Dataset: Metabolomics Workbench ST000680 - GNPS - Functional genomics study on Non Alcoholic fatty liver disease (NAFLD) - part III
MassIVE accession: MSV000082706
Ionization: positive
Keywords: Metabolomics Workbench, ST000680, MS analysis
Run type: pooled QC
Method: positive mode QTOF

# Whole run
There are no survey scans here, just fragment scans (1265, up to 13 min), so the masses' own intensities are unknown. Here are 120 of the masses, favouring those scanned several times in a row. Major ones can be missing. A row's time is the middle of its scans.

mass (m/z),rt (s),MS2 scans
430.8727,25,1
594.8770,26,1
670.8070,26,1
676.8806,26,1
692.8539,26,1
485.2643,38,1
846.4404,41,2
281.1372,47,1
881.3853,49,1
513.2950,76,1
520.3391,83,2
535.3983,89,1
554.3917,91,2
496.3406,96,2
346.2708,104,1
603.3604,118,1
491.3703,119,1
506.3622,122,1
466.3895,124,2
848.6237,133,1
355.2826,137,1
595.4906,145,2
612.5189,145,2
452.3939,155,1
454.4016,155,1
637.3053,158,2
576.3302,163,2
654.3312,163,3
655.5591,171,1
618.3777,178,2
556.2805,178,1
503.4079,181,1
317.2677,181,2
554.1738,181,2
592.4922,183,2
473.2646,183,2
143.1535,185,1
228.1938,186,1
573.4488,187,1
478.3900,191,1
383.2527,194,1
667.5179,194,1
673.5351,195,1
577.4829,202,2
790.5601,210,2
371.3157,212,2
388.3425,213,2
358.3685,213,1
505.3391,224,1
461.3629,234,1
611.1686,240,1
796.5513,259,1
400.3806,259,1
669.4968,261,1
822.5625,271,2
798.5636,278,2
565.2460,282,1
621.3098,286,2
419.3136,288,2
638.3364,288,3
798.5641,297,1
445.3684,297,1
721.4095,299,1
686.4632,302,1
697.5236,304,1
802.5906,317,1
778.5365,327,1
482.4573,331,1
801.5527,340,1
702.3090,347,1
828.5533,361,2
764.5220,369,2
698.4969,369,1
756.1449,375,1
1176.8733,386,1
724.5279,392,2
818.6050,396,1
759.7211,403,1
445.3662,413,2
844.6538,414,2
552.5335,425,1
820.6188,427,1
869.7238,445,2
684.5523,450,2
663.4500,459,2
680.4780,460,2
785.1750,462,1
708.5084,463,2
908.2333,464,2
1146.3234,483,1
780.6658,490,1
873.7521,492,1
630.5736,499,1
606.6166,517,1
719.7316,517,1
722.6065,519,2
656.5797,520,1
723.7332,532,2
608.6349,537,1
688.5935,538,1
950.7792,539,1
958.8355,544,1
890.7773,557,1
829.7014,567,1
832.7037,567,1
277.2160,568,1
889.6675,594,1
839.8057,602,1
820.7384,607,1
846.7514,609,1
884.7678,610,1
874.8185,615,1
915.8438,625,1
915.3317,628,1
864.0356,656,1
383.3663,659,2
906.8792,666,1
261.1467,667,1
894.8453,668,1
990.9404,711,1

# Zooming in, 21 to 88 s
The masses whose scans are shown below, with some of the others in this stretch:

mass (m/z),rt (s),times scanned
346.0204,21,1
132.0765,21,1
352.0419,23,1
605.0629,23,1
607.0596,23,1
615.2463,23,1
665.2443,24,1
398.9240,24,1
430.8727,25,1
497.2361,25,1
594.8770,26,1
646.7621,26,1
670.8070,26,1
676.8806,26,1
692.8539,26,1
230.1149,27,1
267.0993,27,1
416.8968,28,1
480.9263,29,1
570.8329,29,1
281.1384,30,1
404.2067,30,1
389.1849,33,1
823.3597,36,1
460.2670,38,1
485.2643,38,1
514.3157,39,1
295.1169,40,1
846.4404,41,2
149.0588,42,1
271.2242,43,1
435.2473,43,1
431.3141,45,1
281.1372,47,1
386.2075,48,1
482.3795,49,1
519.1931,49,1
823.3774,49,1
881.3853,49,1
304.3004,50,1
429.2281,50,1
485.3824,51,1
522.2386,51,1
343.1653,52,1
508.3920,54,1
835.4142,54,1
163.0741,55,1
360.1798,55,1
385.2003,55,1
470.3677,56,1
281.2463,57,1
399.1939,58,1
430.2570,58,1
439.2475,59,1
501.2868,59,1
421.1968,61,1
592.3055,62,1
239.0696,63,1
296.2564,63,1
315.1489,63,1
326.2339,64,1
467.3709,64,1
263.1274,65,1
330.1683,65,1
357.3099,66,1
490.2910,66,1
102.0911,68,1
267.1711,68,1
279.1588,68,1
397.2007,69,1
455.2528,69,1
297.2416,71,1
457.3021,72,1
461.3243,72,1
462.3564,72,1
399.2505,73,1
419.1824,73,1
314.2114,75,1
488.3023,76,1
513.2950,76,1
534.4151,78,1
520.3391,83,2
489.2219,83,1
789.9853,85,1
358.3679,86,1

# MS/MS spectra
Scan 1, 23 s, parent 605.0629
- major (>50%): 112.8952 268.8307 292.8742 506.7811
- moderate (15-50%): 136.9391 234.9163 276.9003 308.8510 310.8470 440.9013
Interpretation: Likely inorganic or metal-containing ion. Estimated probability 0.80.

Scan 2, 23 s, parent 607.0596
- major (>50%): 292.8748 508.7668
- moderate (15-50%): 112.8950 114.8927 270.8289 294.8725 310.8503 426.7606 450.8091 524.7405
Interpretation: Likely inorganic or metal-containing ion. Estimated probability 0.80.

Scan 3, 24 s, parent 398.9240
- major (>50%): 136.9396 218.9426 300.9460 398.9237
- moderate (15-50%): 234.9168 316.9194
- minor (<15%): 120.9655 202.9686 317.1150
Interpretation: Likely inorganic or metal-containing ion. Estimated probability 0.80.

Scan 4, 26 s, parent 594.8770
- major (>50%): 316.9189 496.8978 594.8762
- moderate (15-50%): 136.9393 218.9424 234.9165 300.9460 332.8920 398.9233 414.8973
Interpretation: Likely inorganic or metal-containing ion. Estimated probability 0.80.

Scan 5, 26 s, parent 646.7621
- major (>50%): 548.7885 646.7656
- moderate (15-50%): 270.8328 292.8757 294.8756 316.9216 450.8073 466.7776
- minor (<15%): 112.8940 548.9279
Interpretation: Likely inorganic or metal-containing ion. Estimated probability 0.80.

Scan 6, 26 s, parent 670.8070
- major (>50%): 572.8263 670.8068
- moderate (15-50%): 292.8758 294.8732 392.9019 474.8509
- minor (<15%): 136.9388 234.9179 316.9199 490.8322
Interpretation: Likely inorganic or metal-containing ion. Estimated probability 0.80.

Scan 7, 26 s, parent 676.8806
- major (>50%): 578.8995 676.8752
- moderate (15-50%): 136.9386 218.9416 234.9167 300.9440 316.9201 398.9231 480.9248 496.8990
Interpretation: Likely inorganic or metal-containing ion. Estimated probability 0.80.

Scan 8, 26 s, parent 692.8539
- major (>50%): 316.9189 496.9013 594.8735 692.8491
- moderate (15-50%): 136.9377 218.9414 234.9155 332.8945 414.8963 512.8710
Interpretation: Likely inorganic or metal-containing ion. Estimated probability 0.80.

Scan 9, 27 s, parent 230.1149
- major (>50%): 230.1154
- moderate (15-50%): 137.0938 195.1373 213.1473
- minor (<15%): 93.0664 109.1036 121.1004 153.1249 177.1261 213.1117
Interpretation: Low-mass fragments fit 121.1004 C9H13+.

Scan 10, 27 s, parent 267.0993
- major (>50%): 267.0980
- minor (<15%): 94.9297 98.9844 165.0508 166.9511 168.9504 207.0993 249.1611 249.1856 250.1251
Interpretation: Not annotated.

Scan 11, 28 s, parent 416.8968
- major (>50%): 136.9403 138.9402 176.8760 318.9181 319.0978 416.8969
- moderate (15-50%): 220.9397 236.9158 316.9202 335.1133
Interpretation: Likely inorganic or metal-containing ion. Estimated probability 0.80.

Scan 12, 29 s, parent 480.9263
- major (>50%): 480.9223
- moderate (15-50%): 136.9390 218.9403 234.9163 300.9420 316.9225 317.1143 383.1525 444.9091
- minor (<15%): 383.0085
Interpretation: Likely inorganic or metal-containing ion. Estimated probability 0.80.

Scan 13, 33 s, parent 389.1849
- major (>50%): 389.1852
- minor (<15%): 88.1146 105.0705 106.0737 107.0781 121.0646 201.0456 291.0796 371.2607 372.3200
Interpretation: Tentative composition C24H25N2O3+. Estimated probability 0.66.
Peak formulas, by exact mass: 105.0705 C8H9+; 121.0646 C8H9O+; 389.1852 C24H25N2O3+ (precursor)

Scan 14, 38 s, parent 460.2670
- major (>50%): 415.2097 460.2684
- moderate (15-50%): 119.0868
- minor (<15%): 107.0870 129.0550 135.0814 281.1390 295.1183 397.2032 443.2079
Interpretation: Tentative composition C26H38NO6+. Estimated probability 0.59.
Peak formulas, by exact mass: 135.0814 C9H11O+; 281.1390 C15H21O5+ (loss of C11H17NO); 415.2097 C24H31O6+ (loss of C2H7N); 460.2684 C26H38NO6+ (precursor)

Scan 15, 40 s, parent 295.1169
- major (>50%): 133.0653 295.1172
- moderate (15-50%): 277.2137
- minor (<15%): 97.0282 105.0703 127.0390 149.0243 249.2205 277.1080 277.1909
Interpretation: Mass differences fit H2O to 277.1080, C6H10O5 to 133.0653. Low-mass fragments fit 105.0703 C8H9+.

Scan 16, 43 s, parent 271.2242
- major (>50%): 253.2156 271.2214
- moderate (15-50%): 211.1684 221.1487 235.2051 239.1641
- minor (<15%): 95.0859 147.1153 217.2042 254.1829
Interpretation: Not annotated.

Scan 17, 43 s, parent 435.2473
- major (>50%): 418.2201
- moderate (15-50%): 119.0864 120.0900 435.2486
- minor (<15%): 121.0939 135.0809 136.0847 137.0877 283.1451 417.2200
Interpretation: Mass differences fit NH3 to 418.2201. Low-mass fragments fit 135.0809 C9H11O+, 119.0864 C9H11+.

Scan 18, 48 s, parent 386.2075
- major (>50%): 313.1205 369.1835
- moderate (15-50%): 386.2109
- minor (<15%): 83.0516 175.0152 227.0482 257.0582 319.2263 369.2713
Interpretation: Tentative composition C19H33NO5P+. Estimated probability 0.57.
Peak formulas, by exact mass: 257.0582 C11H14O5P+ (loss of C8H19N); 313.1205 C15H22O5P+ (loss of C4H11N); 369.1835 C19H30O5P+ (loss of NH3); 386.2109 C19H33NO5P+ (precursor)

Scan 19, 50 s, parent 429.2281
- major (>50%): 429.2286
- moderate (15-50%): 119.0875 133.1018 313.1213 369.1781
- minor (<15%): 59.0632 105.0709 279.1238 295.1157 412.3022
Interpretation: Low-mass fragments fit 133.1018 C10H13+, 105.0709 C8H9+.

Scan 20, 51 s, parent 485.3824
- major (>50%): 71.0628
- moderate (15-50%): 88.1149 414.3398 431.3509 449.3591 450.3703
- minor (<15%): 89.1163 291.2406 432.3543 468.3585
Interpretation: Mass differences fit NH3 to 468.3585, 3 H2O to 431.3509.

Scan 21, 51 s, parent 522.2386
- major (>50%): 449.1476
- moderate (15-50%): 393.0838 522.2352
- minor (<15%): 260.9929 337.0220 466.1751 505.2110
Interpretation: Tentative formulas, best first: C23H40NO10S+ 0.14.

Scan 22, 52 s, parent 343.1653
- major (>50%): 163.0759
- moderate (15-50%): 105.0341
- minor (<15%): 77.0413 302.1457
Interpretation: Likely formula C19H22N2O4 ([M+H]+, ion C19H23N2O4+). Estimated probability 0.79.
Peak formulas, by exact mass: 105.0341 C7H5O+; 163.0759 C10H11O2+ (loss of C9H12N2O2)

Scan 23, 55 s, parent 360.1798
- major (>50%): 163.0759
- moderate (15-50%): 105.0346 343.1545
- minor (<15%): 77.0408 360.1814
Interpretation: Tentatively Di(propylene glycol) dibenzoate, CC(COCC(C)OC(=O)c1ccccc1)OC(=O)c1ccccc1 or a related isomer (C20H22O5, [M+NH4]+). Estimated probability 0.58.
Peak formulas, by exact mass: 163.0759 C10H11O2+ (loss of C10H15NO3); 343.1545 C20H23O5+ (loss of NH3); 360.1814 C20H26NO5+ (precursor)
Candidates for C20H22O5 [M+NH4]+, with the chance of each: Di(propylene glycol) dibenzoate, CC(COCC(C)OC(=O)c1ccccc1)OC(=O)c1ccccc1 20%; 3-(3-benzoyloxypropoxy)propyl benzoate, O=C(OCCCOCCCOC(=O)c1ccccc1)c1ccccc1 8%; 2-(2-benzoyloxypropoxy)propyl benzoate, CC(COC(=O)c1ccccc1)OCC(C)OC(=O)c1ccccc1 4%; 2-(1-benzoyloxypropan-2-yloxy)propyl benzoate, CC(COC(=O)c1ccccc1)OC(C)COC(=O)c1ccccc1 3%; other 65%

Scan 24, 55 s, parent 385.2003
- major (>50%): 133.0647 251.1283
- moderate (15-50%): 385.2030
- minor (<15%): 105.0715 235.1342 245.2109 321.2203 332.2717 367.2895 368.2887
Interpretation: Tentative formulas, best first: C23H29O5+ 0.85. Under C23H29O5+: fragments: 251.1283 C14H19O4+, 235.1342 C14H19O3+, 133.0647 C9H9O+.

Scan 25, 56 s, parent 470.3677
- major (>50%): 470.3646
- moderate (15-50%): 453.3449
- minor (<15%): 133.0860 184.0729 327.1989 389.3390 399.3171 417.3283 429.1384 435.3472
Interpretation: No annotation.

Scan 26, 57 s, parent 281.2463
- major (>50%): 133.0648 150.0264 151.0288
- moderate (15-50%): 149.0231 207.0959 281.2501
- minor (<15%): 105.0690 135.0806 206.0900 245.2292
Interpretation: No confident match or formula.

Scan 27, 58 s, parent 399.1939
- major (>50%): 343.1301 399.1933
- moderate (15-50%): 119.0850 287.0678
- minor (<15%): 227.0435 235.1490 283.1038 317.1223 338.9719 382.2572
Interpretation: Mass differences fit C4H8 to 343.1301. Low-mass fragments fit 119.0850 C9H11+.

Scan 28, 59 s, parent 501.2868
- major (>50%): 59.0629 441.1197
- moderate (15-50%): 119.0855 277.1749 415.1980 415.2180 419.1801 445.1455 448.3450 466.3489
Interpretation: Low-mass fragments fit 119.0855 C9H11+.

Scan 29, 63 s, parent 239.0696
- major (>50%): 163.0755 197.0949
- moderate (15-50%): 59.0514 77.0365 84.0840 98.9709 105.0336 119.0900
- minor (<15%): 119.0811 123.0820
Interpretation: Tentative composition C15H11O3+. The call may need more than this one scan.

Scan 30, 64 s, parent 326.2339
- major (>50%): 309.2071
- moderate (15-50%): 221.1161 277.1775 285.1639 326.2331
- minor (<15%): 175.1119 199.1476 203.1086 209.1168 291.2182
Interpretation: Tentative composition C18H32NO4+. The call may need more than this one scan. Estimated probability 0.56.
Peak formulas, by exact mass: 175.1119 C12H15O+; 199.1476 C15H19+; 209.1168 C12H17O3+ (loss of C6H15NO); 309.2071 C18H29O4+ (loss of NH3); 326.2331 C18H32NO4+ (precursor)

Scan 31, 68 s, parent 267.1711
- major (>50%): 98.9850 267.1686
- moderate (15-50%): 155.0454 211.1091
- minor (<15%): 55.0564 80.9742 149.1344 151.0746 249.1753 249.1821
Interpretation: Mass differences fit C4H8 to 211.1091. Tentative formulas, best first: C12H28O4P+ 0.49. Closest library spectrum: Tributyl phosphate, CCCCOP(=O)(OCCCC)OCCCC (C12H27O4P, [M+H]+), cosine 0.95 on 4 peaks; too weak to name it.

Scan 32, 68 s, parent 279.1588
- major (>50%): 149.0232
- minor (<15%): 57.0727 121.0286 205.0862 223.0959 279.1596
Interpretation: Likely formula C16H22O4 ([M+H]+, ion C16H23O4+). Estimated probability 0.86. Likely class: Benzene and substituted derivatives.
Peak formulas, by exact mass: 121.0286 C7H5O2+ (loss of C9H18O2); 149.0232 C8H5O3+ (loss of C8H18O); 205.0862 C12H13O3+ (loss of C4H10O); 279.1596 C16H23O4+ (precursor)

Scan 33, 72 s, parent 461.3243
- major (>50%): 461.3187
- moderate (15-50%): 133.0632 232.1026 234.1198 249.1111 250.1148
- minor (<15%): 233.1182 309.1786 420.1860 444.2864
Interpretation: Unassigned.

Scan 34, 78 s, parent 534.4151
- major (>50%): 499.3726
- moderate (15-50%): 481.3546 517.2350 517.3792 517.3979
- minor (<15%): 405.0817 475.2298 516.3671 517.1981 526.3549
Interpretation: Tentative composition C32H56NO5+.

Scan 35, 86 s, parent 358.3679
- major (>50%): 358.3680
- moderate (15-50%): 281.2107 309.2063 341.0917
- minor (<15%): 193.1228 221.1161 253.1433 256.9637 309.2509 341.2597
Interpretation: Tentative composition C22H48NO2+. The call may need more than this one scan.

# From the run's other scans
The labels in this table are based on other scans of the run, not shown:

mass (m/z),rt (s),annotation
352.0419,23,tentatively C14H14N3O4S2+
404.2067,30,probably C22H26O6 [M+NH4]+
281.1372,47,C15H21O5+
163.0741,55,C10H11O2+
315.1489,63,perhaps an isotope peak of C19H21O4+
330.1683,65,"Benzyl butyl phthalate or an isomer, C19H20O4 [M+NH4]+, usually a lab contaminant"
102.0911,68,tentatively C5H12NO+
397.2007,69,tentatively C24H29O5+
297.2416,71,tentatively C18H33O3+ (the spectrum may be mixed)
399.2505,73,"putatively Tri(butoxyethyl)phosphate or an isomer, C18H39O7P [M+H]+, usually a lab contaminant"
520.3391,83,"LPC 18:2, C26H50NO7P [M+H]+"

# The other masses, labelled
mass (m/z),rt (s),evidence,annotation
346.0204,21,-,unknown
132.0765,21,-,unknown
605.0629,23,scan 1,probably an inorganic or metal-containing ion
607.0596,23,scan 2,probably an inorganic or metal-containing ion
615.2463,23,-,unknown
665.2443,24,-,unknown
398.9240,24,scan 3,probably an inorganic or metal-containing ion
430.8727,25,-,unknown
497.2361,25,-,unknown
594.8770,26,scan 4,probably an inorganic or metal-containing ion
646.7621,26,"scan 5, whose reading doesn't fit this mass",unknown
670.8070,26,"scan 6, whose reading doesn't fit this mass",unknown
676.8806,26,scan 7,probably an inorganic or metal-containing ion
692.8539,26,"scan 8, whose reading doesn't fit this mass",unknown
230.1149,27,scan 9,unknown
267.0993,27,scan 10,unknown
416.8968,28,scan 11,probably an inorganic or metal-containing ion
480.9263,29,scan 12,probably an inorganic or metal-containing ion
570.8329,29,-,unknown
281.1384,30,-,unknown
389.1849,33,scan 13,tentatively C24H25N2O3+
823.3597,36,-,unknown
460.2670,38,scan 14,tentatively C26H38NO6+
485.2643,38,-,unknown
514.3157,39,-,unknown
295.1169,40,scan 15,unknown
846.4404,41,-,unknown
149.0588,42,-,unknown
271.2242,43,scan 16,unknown
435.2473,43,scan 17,unknown
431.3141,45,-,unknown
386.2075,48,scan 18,tentatively C19H33NO5P+
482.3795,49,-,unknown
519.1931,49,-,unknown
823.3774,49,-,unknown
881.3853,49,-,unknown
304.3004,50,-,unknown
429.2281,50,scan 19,unknown
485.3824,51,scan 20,unknown
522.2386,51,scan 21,unknown
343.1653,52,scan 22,probably C19H22N2O4 [M+H]+
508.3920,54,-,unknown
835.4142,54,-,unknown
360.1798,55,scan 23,"tentatively Di(propylene glycol) dibenzoate or an isomer, C20H22O5 [M+NH4]+, usually a lab contaminant"
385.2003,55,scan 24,unknown
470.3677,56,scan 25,unknown
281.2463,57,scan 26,unknown
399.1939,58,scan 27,unknown
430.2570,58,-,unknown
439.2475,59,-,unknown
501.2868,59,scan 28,unknown
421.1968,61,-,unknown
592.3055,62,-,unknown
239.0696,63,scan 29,tentatively C15H11O3+
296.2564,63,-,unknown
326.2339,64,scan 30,tentatively C18H32NO4+
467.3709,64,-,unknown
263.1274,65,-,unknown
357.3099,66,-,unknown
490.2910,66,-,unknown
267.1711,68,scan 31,unknown
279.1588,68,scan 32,probably C16H22O4 [M+H]+
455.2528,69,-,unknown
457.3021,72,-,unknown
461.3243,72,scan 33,unknown
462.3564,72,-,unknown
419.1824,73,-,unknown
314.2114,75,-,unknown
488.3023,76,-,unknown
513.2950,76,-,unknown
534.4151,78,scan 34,tentatively C32H56NO5+
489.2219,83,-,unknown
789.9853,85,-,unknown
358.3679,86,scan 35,tentatively C22H48NO2+